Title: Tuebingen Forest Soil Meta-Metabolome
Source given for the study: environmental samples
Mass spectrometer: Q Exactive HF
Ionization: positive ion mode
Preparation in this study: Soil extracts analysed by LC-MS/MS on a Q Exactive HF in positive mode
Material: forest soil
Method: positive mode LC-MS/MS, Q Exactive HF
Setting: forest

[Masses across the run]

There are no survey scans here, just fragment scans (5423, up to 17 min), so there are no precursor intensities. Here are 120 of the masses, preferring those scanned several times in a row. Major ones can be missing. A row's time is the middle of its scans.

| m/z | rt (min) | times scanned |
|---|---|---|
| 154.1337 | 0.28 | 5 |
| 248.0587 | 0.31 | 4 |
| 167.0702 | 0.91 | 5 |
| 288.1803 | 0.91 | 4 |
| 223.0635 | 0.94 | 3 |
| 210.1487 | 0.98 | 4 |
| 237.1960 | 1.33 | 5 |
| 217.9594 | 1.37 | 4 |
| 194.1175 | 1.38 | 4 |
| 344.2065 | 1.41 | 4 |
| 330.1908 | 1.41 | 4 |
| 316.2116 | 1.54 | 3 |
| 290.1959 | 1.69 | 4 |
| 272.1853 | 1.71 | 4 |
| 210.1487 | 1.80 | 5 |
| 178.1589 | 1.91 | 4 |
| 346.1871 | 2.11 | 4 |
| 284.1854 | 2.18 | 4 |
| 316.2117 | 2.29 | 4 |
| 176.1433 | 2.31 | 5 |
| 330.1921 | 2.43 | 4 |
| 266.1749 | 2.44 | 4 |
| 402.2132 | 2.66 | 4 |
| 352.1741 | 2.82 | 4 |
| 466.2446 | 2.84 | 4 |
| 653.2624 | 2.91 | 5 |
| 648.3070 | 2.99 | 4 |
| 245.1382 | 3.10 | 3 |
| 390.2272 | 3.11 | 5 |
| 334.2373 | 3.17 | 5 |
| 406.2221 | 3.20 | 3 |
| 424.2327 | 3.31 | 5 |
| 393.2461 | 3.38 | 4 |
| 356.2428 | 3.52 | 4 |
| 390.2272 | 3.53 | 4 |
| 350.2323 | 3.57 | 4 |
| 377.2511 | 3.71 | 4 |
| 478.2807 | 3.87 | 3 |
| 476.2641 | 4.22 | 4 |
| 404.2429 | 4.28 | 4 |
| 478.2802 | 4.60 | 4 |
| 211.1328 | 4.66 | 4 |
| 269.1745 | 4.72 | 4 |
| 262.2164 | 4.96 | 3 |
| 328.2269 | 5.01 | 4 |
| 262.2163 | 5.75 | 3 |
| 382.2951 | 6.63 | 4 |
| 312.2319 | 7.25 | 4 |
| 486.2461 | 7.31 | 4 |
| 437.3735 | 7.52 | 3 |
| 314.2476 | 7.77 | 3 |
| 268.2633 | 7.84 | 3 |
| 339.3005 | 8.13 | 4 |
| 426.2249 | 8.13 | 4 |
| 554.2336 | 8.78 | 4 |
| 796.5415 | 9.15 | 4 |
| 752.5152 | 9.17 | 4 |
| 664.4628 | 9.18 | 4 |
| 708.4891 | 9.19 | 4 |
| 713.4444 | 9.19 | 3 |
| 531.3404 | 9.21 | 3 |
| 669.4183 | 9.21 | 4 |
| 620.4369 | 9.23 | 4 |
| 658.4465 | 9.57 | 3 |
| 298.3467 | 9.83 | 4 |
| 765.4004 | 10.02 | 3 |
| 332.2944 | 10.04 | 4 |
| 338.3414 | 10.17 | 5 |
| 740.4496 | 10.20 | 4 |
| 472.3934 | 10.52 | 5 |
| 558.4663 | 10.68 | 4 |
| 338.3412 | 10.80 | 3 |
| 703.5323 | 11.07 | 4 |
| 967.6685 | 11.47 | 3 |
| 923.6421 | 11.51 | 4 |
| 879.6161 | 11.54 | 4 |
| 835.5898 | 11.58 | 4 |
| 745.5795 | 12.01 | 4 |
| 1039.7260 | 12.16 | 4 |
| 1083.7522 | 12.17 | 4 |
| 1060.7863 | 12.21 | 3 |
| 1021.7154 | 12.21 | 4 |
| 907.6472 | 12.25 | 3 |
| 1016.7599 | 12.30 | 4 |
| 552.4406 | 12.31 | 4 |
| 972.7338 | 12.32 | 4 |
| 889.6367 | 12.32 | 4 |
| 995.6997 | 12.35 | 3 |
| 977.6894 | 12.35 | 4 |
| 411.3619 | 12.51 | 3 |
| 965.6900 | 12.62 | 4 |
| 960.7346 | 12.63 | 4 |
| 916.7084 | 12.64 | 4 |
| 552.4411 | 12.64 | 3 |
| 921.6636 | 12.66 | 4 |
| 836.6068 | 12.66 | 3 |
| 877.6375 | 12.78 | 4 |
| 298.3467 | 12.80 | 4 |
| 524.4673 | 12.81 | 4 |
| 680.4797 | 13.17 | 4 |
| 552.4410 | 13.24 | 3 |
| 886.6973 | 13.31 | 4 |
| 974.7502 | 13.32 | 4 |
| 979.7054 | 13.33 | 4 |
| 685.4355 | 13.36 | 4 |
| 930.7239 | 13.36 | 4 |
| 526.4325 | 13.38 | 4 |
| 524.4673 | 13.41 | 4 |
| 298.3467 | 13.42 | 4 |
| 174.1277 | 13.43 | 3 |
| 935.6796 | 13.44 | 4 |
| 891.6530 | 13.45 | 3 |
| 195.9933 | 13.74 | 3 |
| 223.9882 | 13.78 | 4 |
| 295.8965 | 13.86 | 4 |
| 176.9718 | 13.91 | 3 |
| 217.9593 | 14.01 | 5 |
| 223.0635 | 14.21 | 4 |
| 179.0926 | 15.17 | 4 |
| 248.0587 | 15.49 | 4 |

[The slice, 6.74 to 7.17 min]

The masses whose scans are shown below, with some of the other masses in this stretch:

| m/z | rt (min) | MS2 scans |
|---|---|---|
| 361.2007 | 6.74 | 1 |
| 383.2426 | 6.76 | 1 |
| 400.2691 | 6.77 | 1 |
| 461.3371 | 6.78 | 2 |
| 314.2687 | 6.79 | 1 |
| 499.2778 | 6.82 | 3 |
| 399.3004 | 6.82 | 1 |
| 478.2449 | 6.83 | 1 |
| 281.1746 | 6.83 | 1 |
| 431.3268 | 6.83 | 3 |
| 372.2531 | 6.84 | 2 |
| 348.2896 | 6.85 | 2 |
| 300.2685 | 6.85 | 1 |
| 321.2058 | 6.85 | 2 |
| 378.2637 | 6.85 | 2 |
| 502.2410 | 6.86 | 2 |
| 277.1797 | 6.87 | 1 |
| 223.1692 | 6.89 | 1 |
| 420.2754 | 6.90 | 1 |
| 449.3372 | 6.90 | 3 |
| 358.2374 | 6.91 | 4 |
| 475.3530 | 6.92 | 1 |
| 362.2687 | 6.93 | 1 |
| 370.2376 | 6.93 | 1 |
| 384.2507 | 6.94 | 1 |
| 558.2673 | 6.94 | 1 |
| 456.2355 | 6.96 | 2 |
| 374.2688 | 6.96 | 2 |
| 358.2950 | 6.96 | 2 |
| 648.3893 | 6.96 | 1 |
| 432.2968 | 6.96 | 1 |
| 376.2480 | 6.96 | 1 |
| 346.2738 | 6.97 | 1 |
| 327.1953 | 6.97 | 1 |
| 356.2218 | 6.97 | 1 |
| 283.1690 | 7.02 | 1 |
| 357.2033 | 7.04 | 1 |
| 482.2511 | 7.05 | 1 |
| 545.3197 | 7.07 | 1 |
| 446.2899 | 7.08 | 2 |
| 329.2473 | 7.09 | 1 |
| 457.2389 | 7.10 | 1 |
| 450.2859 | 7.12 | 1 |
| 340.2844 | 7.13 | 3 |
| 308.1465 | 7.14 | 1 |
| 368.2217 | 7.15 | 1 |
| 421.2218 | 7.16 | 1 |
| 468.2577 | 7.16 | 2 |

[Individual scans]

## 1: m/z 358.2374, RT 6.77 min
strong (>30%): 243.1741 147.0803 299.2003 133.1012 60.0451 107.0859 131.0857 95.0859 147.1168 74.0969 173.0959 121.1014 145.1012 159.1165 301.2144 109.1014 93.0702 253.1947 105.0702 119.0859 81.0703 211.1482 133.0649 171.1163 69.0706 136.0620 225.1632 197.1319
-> Tentative composition C22H32NO3+.
Peak assignments:
  60.0451: C2H6NO+
  69.0706: C5H9+
  74.0969: C4H12N+
  81.0703: C6H9+
  93.0702: C7H9+
  95.0859: C7H11+
  105.0702: C8H9+
  107.0859: C8H11+
  109.1014: C8H13+
  119.0859: C9H11+
  133.0649: C9H9O+
  147.0803: C10H11O+
  173.0959: C12H13O+ (loss of C10H19NO2)
  197.1319: C15H17+ (loss of C7H15NO3)
  211.1482: C16H19+ (loss of C6H13NO3)
  225.1632: C17H21+ (loss of C5H11NO3)
  243.1741: C17H23O+ (loss of C5H9NO2)
  253.1947: C19H25+ (loss of C3H7NO3)
  299.2003: C20H27O2+ (loss of C2H5NO)

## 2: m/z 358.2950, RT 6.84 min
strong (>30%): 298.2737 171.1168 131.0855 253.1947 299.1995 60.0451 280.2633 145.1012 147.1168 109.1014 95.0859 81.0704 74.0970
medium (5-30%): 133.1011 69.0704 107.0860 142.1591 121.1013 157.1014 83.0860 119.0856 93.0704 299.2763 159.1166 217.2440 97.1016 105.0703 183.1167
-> Tentative composition C20H40NO4+.
Peak assignments:
  60.0451: C2H6NO+
  69.0704: C5H9+
  74.0970: C4H12N+
  81.0704: C6H9+
  83.0860: C6H11+
  93.0704: C7H9+
  95.0859: C7H11+
  97.1016: C7H13+
  105.0703: C8H9+
  107.0860: C8H11+
  109.1014: C8H13+
  119.0856: C9H11+
  142.1591: C9H20N+
  183.1167: C14H15+
  280.2633: C18H34NO+ (loss of C2H6O3)
  298.2737: C18H36NO2+ (loss of C2H4O2)

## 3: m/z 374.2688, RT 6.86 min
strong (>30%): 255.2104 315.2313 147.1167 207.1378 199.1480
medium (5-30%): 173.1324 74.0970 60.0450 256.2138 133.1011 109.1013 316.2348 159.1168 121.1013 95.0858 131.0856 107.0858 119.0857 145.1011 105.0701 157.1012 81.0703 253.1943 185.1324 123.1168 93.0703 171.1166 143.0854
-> C23H36NO3+; most likely C23H35NO3 as [M+H]+. No structure assigned.
Peak assignments:
  60.0450: C2H6NO+
  74.0970: C4H12N+
  81.0703: C6H9+
  93.0703: C7H9+
  95.0858: C7H11+
  105.0701: C8H9+
  107.0858: C8H11+
  109.1013: C8H13+
  119.0857: C9H11+
  143.0854: C11H11+
  185.1324: C14H17+ (loss of C9H19NO3)
  199.1480: C15H19+ (loss of C8H17NO3)
  207.1378: C13H19O2+ (loss of C10H17NO)
  255.2104: C19H27+ (loss of C4H9NO3)
  315.2313: C21H31O2+ (loss of C2H5NO)

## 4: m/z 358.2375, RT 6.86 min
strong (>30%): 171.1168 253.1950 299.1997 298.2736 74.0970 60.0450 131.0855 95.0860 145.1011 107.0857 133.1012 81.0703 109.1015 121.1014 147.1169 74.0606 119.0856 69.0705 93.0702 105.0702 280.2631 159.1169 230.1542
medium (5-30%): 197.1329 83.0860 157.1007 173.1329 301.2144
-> Composition C22H32NO3+; not identified further. Class: Prenol lipids.
Peak assignments:
  60.0450: C2H6NO+
  69.0705: C5H9+
  74.0606: C3H8NO+
  74.0970: C4H12N+
  81.0703: C6H9+
  83.0860: C6H11+
  93.0702: C7H9+
  95.0860: C7H11+
  105.0702: C8H9+
  107.0857: C8H11+
  109.1015: C8H13+
  119.0856: C9H11+
  197.1329: C15H17+ (loss of C7H15NO3)
  230.1542: C15H20NO+ (loss of C7H12O2)
  253.1950: C19H25+ (loss of C3H7NO3)

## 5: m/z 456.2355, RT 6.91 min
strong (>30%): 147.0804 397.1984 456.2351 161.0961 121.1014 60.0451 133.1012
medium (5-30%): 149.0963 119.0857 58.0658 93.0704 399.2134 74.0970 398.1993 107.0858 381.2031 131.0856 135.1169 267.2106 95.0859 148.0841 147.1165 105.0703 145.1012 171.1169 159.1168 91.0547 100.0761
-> Tentative composition C24H35NNaO6+. Another ion of the same compound would help confirm this.
Peak assignments:
  58.0658: C3H8N+
  60.0451: C2H6NO+
  74.0970: C4H12N+
  91.0547: C7H7+
  93.0704: C7H9+
  95.0859: C7H11+
  100.0761: C5H10NO+
  105.0703: C8H9+
  107.0858: C8H11+
  119.0857: C9H11+
  147.0804: C10H11O+
  149.0963: C10H13O+
  161.0961: C11H13O+
  267.2106: C20H27+ (loss of C4H8NNaO6)
  381.2031: C22H30NaO4+ (loss of C2H5NO2)
  397.1984: C22H30NaO5+ (loss of C2H5NO)
  456.2351: C24H35NNaO6+ (precursor)

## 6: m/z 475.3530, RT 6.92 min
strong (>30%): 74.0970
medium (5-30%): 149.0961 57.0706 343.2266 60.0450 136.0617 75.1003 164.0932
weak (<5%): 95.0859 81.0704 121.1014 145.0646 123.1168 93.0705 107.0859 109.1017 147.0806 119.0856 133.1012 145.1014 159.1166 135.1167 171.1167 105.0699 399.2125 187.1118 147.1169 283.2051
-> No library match. Ranked ion formulas (unconfirmed): C28H47N2O4+, score 0.42. By mass alone: 164.0932 C7H10N5+, 149.0961 C10H13O+, 74.0970 C4H12N+.

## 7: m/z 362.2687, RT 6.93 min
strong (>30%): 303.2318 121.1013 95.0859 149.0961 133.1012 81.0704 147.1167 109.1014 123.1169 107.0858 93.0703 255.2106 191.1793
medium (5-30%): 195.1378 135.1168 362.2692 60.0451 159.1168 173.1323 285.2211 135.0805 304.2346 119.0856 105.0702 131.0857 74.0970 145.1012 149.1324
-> Composition C22H36NO3+; not identified further.
Peak assignments:
  60.0451: C2H6NO+
  74.0970: C4H12N+
  81.0704: C6H9+
  93.0703: C7H9+
  95.0859: C7H11+
  105.0702: C8H9+
  107.0858: C8H11+
  109.1014: C8H13+
  119.0856: C9H11+
  135.0805: C9H11O+
  149.0961: C10H13O+
  149.1324: C11H17+
  191.1793: C14H23+ (loss of C8H13NO3)
  195.1378: C12H19O2+ (loss of C10H17NO)
  255.2106: C19H27+ (loss of C3H9NO3)
  285.2211: C20H29O+ (loss of C2H7NO2)
  303.2318: C20H31O2+ (loss of C2H5NO)
  362.2692: C22H36NO3+ (precursor)

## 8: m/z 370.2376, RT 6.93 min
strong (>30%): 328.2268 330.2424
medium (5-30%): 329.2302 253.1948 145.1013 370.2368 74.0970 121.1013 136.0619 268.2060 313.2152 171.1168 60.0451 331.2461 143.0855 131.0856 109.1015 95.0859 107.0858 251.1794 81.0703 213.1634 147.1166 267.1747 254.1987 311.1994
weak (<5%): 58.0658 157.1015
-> Composition C23H32NO3+; not identified further.
Peak assignments:
  58.0658: C3H8N+
  60.0451: C2H6NO+
  74.0970: C4H12N+
  81.0703: C6H9+
  95.0859: C7H11+
  107.0858: C8H11+
  109.1015: C8H13+
  143.0855: C11H11+
  213.1634: C16H21+ (loss of C7H11NO3)
  251.1794: C19H23+ (loss of C4H9NO3)
  253.1948: C19H25+ (loss of C4H7NO3)
  267.1747: C19H23O+ (loss of C4H9NO2)
  268.2060: C19H26N+ (loss of C4H6O3)
  328.2268: C21H30NO2+ (loss of C2H2O)
  370.2368: C23H32NO3+ (precursor)

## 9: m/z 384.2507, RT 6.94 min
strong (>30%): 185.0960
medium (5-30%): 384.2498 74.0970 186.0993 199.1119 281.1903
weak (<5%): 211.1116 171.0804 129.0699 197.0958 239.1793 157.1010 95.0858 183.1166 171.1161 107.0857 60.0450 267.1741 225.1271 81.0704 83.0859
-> Composition C22H35NNaO3+; not identified further. Another ion of the same compound would help confirm this.
Peak assignments:
  74.0970: C4H12N+
  129.0699: C10H9+
  171.0804: C12H11O+
  185.0960: C13H13O+
  199.1119: C14H15O+
  211.1116: C15H15O+
  281.1903: C20H25O+
  384.2498: C22H35NNaO3+ (precursor)

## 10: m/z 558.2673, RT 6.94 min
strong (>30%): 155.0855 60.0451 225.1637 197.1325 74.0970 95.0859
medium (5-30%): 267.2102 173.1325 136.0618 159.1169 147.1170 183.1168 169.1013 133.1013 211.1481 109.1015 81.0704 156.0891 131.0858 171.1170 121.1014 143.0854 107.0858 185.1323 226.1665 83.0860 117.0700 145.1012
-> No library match. Formula: undetermined. By mass alone: 169.1013 C13H13+, 155.0855 C12H11+, 143.0854 C11H11+, 117.0700 C9H9+, 109.1015 C8H13+, 107.0858 C8H11+, 95.0859 C7H11+, 83.0860 C6H11+, 81.0704 C6H9+, 74.0970 C4H12N+.

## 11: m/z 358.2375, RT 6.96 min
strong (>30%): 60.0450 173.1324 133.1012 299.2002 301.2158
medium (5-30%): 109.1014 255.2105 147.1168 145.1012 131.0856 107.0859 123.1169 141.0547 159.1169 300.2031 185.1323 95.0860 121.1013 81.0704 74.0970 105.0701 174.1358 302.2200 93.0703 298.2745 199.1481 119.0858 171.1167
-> Composition C22H32NO3+; not identified further.
Peak assignments:
  60.0450: C2H6NO+
  74.0970: C4H12N+
  81.0704: C6H9+
  93.0703: C7H9+
  95.0860: C7H11+
  105.0701: C8H9+
  107.0859: C8H11+
  109.1014: C8H13+
  119.0858: C9H11+
  141.0547: C7H9O3+
  185.1323: C14H17+ (loss of C8H15NO3)
  199.1481: C15H19+ (loss of C7H13NO3)
  255.2105: C19H27+ (loss of C3H5NO3)
  299.2002: C20H27O2+ (loss of C2H5NO)
  301.2158: C20H29O2+ (loss of C2H3NO)

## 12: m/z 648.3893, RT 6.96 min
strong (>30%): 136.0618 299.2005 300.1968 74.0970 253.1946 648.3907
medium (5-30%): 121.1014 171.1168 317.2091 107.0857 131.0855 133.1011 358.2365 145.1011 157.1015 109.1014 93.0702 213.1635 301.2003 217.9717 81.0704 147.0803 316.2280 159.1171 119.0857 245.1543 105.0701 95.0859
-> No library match. Formula: undetermined. By mass alone: 147.0803 C10H11O+, 119.0857 C9H11+, 109.1014 C8H13+, 107.0857 C8H11+, 105.0701 C8H9+, 95.0859 C7H11+, 93.0702 C7H9+, 81.0704 C6H9+, 74.0970 C4H12N+.

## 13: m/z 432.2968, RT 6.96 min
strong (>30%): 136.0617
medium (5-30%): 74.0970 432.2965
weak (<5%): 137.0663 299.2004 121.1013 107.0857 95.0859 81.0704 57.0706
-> C23H38N5O3+; most likely C23H37N5O3 as [M+H]+. No structure assigned.
Chance of each structure for C23H37N5O3 [M+H]+:
  O=C(O)CCCCCCCCCCCCCCCCC(=O)Nc1ncnc2nc[nH]c12 (in silico), p=0.15
  not listed, p=0.85
Peak assignments:
  74.0970: C4H12N+
  432.2965: C23H38N5O3+ (precursor)

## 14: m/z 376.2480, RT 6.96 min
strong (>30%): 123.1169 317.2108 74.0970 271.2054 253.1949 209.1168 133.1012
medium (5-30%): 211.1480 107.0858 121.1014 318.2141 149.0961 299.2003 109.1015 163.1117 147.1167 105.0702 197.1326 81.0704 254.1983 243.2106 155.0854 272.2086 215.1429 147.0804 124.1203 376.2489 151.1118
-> Composition C22H34NO4+; not identified further. Class: Prenol lipids.
Peak assignments:
  74.0970: C4H12N+
  81.0704: C6H9+
  105.0702: C8H9+
  107.0858: C8H11+
  109.1015: C8H13+
  147.0804: C10H11O+
  149.0961: C10H13O+
  151.1118: C10H15O+
  155.0854: C12H11+
  163.1117: C11H15O+
  197.1326: C15H17+ (loss of C7H17NO4)
  209.1168: C12H17O3+ (loss of C10H17NO)
  211.1480: C16H19+ (loss of C6H15NO4)
  215.1429: C15H19O+ (loss of C7H15NO3)
  243.2106: C18H27+ (loss of C4H7NO4)
  253.1949: C19H25+ (loss of C3H9NO4)
  271.2054: C19H27O+ (loss of C3H7NO3)
  299.2003: C20H27O2+ (loss of C2H7NO2)
  317.2108: C20H29O3+ (loss of C2H5NO)
  376.2489: C22H34NO4+ (precursor)

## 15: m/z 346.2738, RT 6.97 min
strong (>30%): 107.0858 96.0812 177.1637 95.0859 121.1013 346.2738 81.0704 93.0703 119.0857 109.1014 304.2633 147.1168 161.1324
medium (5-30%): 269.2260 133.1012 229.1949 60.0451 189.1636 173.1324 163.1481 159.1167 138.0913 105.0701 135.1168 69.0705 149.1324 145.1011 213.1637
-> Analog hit: a known compound | CC(C=CC1=C(C)CCCC1(C)C)=CC=CC(C)=CCNCCCC(=O)O | [M+H]+ | delta -26.0157 | -C2H2. Likely C22H35NO2, observed as [M+H]+. The scaffold is a hypothesis.
Peak assignments:
  69.0705: C5H9+
  81.0704: C6H9+
  93.0703: C7H9+
  95.0859: C7H11+
  105.0701: C8H9+
  107.0858: C8H11+
  109.1014: C8H13+
  119.0857: C9H11+
  149.1324: C11H17+ (loss of C11H19NO2)
  161.1324: C12H17+ (loss of C10H19NO2)
  163.1481: C12H19+ (loss of C10H17NO2)
  177.1637: C13H21+ (loss of C9H15NO2)
  189.1636: C14H21+ (loss of C8H15NO2)
  213.1637: C16H21+ (loss of C6H15NO2)
  269.2260: C20H29+ (loss of C2H7NO2)
  346.2738: C22H36NO2+ (precursor)

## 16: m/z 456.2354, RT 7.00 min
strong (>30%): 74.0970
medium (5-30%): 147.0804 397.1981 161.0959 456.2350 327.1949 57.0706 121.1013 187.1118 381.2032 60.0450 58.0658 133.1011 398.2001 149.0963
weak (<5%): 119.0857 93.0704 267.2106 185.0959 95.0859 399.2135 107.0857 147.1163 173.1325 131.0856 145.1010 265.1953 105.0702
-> Tentative composition C24H35NNaO6+. Another ion of the same compound would help confirm this.
Peak assignments:
  57.0706: C4H9+
  58.0658: C3H8N+
  60.0450: C2H6NO+
  74.0970: C4H12N+
  93.0704: C7H9+
  119.0857: C9H11+
  147.0804: C10H11O+
  149.0963: C10H13O+
  161.0959: C11H13O+
  187.1118: C13H15O+
  267.2106: C20H27+ (loss of C4H8NNaO6)
  327.1949: C21H27O3+ (loss of C3H8NNaO3)
  381.2032: C22H30NaO4+ (loss of C2H5NO2)
  397.1981: C22H30NaO5+ (loss of C2H5NO)
  456.2350: C24H35NNaO6+ (precursor)

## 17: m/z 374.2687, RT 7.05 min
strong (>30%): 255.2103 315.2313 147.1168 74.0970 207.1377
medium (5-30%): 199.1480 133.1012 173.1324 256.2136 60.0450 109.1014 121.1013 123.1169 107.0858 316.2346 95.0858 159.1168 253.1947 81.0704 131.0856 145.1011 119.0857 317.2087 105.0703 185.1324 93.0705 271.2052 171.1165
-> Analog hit: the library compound | C=CC1(C)C=C2C(O)CC3C(C)(C(=O)O)CCCC3(C)C2CC1 | [M+CH3CN+H]+ | delta +14.0157 | +CH2. Ion C23H36NO3+, neutral C21H32O3. The scaffold is a hypothesis.
Peak assignments:
  81.0704: C6H9+
  93.0705: C7H9+
  95.0858: C7H11+
  105.0703: C8H9+
  107.0858: C8H11+
  109.1014: C8H13+
  119.0857: C9H11+
  185.1324: C14H17+ (loss of C9H19NO3)
  199.1480: C15H19+ (loss of C8H17NO3)
  207.1377: C13H19O2+ (loss of C10H17NO)
  255.2103: C19H27+ (loss of C4H9NO3)
  315.2313: C21H31O2+ (loss of C2H5NO)

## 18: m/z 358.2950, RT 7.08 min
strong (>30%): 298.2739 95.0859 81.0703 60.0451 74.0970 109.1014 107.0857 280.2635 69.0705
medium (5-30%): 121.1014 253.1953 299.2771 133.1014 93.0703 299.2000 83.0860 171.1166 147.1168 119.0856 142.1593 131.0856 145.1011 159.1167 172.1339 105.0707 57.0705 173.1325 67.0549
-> Tentative composition C20H40NO4+.
Peak assignments:
  57.0705: C4H9+
  60.0451: C2H6NO+
  67.0549: C5H7+
  69.0705: C5H9+
  74.0970: C4H12N+
  81.0703: C6H9+
  83.0860: C6H11+
  93.0703: C7H9+
  95.0859: C7H11+
  105.0707: C8H9+
  107.0857: C8H11+
  109.1014: C8H13+
  119.0856: C9H11+
  142.1593: C9H20N+
  172.1339: C9H18NO2+ (loss of C11H22O2)
  280.2635: C18H34NO+ (loss of C2H6O3)
  298.2739: C18H36NO2+ (loss of C2H4O2)

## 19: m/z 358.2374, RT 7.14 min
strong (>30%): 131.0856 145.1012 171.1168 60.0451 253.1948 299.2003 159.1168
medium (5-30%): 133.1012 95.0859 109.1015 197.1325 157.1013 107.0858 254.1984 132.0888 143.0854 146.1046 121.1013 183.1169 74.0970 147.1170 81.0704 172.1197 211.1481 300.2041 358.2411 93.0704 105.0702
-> C22H32NO3+; most likely C22H31NO3 as [M+H]+. No structure assigned.
Peak assignments:
  60.0451: C2H6NO+
  74.0970: C4H12N+
  81.0704: C6H9+
  93.0704: C7H9+
  95.0859: C7H11+
  105.0702: C8H9+
  107.0858: C8H11+
  109.1015: C8H13+
  143.0854: C11H11+
  183.1169: C14H15+ (loss of C8H17NO3)
  197.1325: C15H17+ (loss of C7H15NO3)
  211.1481: C16H19+ (loss of C6H13NO3)
  253.1948: C19H25+ (loss of C3H7NO3)
  299.2003: C20H27O2+ (loss of C2H5NO)
  358.2411: C22H32NO3+ (precursor)

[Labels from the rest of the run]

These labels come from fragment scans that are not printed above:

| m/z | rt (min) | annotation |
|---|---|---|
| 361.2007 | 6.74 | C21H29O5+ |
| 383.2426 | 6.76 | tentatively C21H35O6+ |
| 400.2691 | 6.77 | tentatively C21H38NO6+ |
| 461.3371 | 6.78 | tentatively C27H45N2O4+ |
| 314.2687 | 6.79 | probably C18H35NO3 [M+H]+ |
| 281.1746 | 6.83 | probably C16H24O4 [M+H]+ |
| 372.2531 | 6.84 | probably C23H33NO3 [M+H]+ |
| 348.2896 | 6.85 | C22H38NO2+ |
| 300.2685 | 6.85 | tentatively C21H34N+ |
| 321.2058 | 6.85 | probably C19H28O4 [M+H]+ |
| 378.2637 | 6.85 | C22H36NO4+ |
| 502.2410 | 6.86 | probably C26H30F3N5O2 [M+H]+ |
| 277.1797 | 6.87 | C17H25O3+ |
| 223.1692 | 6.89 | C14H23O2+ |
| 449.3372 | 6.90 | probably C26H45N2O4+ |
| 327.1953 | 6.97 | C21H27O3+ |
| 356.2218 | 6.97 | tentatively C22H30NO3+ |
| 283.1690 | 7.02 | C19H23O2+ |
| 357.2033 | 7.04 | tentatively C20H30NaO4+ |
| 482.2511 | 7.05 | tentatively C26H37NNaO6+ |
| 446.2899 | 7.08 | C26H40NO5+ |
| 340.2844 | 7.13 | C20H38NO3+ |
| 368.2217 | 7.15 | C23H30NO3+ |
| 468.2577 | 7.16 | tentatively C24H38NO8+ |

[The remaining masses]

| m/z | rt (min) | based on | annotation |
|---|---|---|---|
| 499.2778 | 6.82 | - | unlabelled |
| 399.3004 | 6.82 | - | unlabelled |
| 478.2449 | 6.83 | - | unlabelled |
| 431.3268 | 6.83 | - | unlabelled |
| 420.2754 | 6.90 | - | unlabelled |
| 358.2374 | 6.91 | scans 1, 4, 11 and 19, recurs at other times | probably C22H31NO3 [M+H]+ (perhaps background, or a peak's tail) |
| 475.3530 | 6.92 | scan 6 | unlabelled |
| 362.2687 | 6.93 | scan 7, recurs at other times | C22H36NO3+ (perhaps background, or a peak's tail) |
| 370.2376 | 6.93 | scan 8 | C23H32NO3+ |
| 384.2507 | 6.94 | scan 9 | probably C22H35NNaO3+ |
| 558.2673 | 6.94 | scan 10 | unlabelled |
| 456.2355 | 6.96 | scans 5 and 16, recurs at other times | tentatively C24H35NNaO6+ (perhaps background, or a peak's tail) |
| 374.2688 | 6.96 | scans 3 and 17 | probably C23H35NO3 [M+H]+ |
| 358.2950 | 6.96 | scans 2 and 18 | tentatively C20H40NO4+ |
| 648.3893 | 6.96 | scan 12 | unlabelled |
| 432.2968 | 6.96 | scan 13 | probably C23H37N5O3 [M+H]+ |
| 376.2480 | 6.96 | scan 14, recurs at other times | C22H34NO4+ (perhaps background, or a peak's tail) |
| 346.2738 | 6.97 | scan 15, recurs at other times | probably C22H35NO2 [M+H]+ (perhaps background, or a peak's tail) |
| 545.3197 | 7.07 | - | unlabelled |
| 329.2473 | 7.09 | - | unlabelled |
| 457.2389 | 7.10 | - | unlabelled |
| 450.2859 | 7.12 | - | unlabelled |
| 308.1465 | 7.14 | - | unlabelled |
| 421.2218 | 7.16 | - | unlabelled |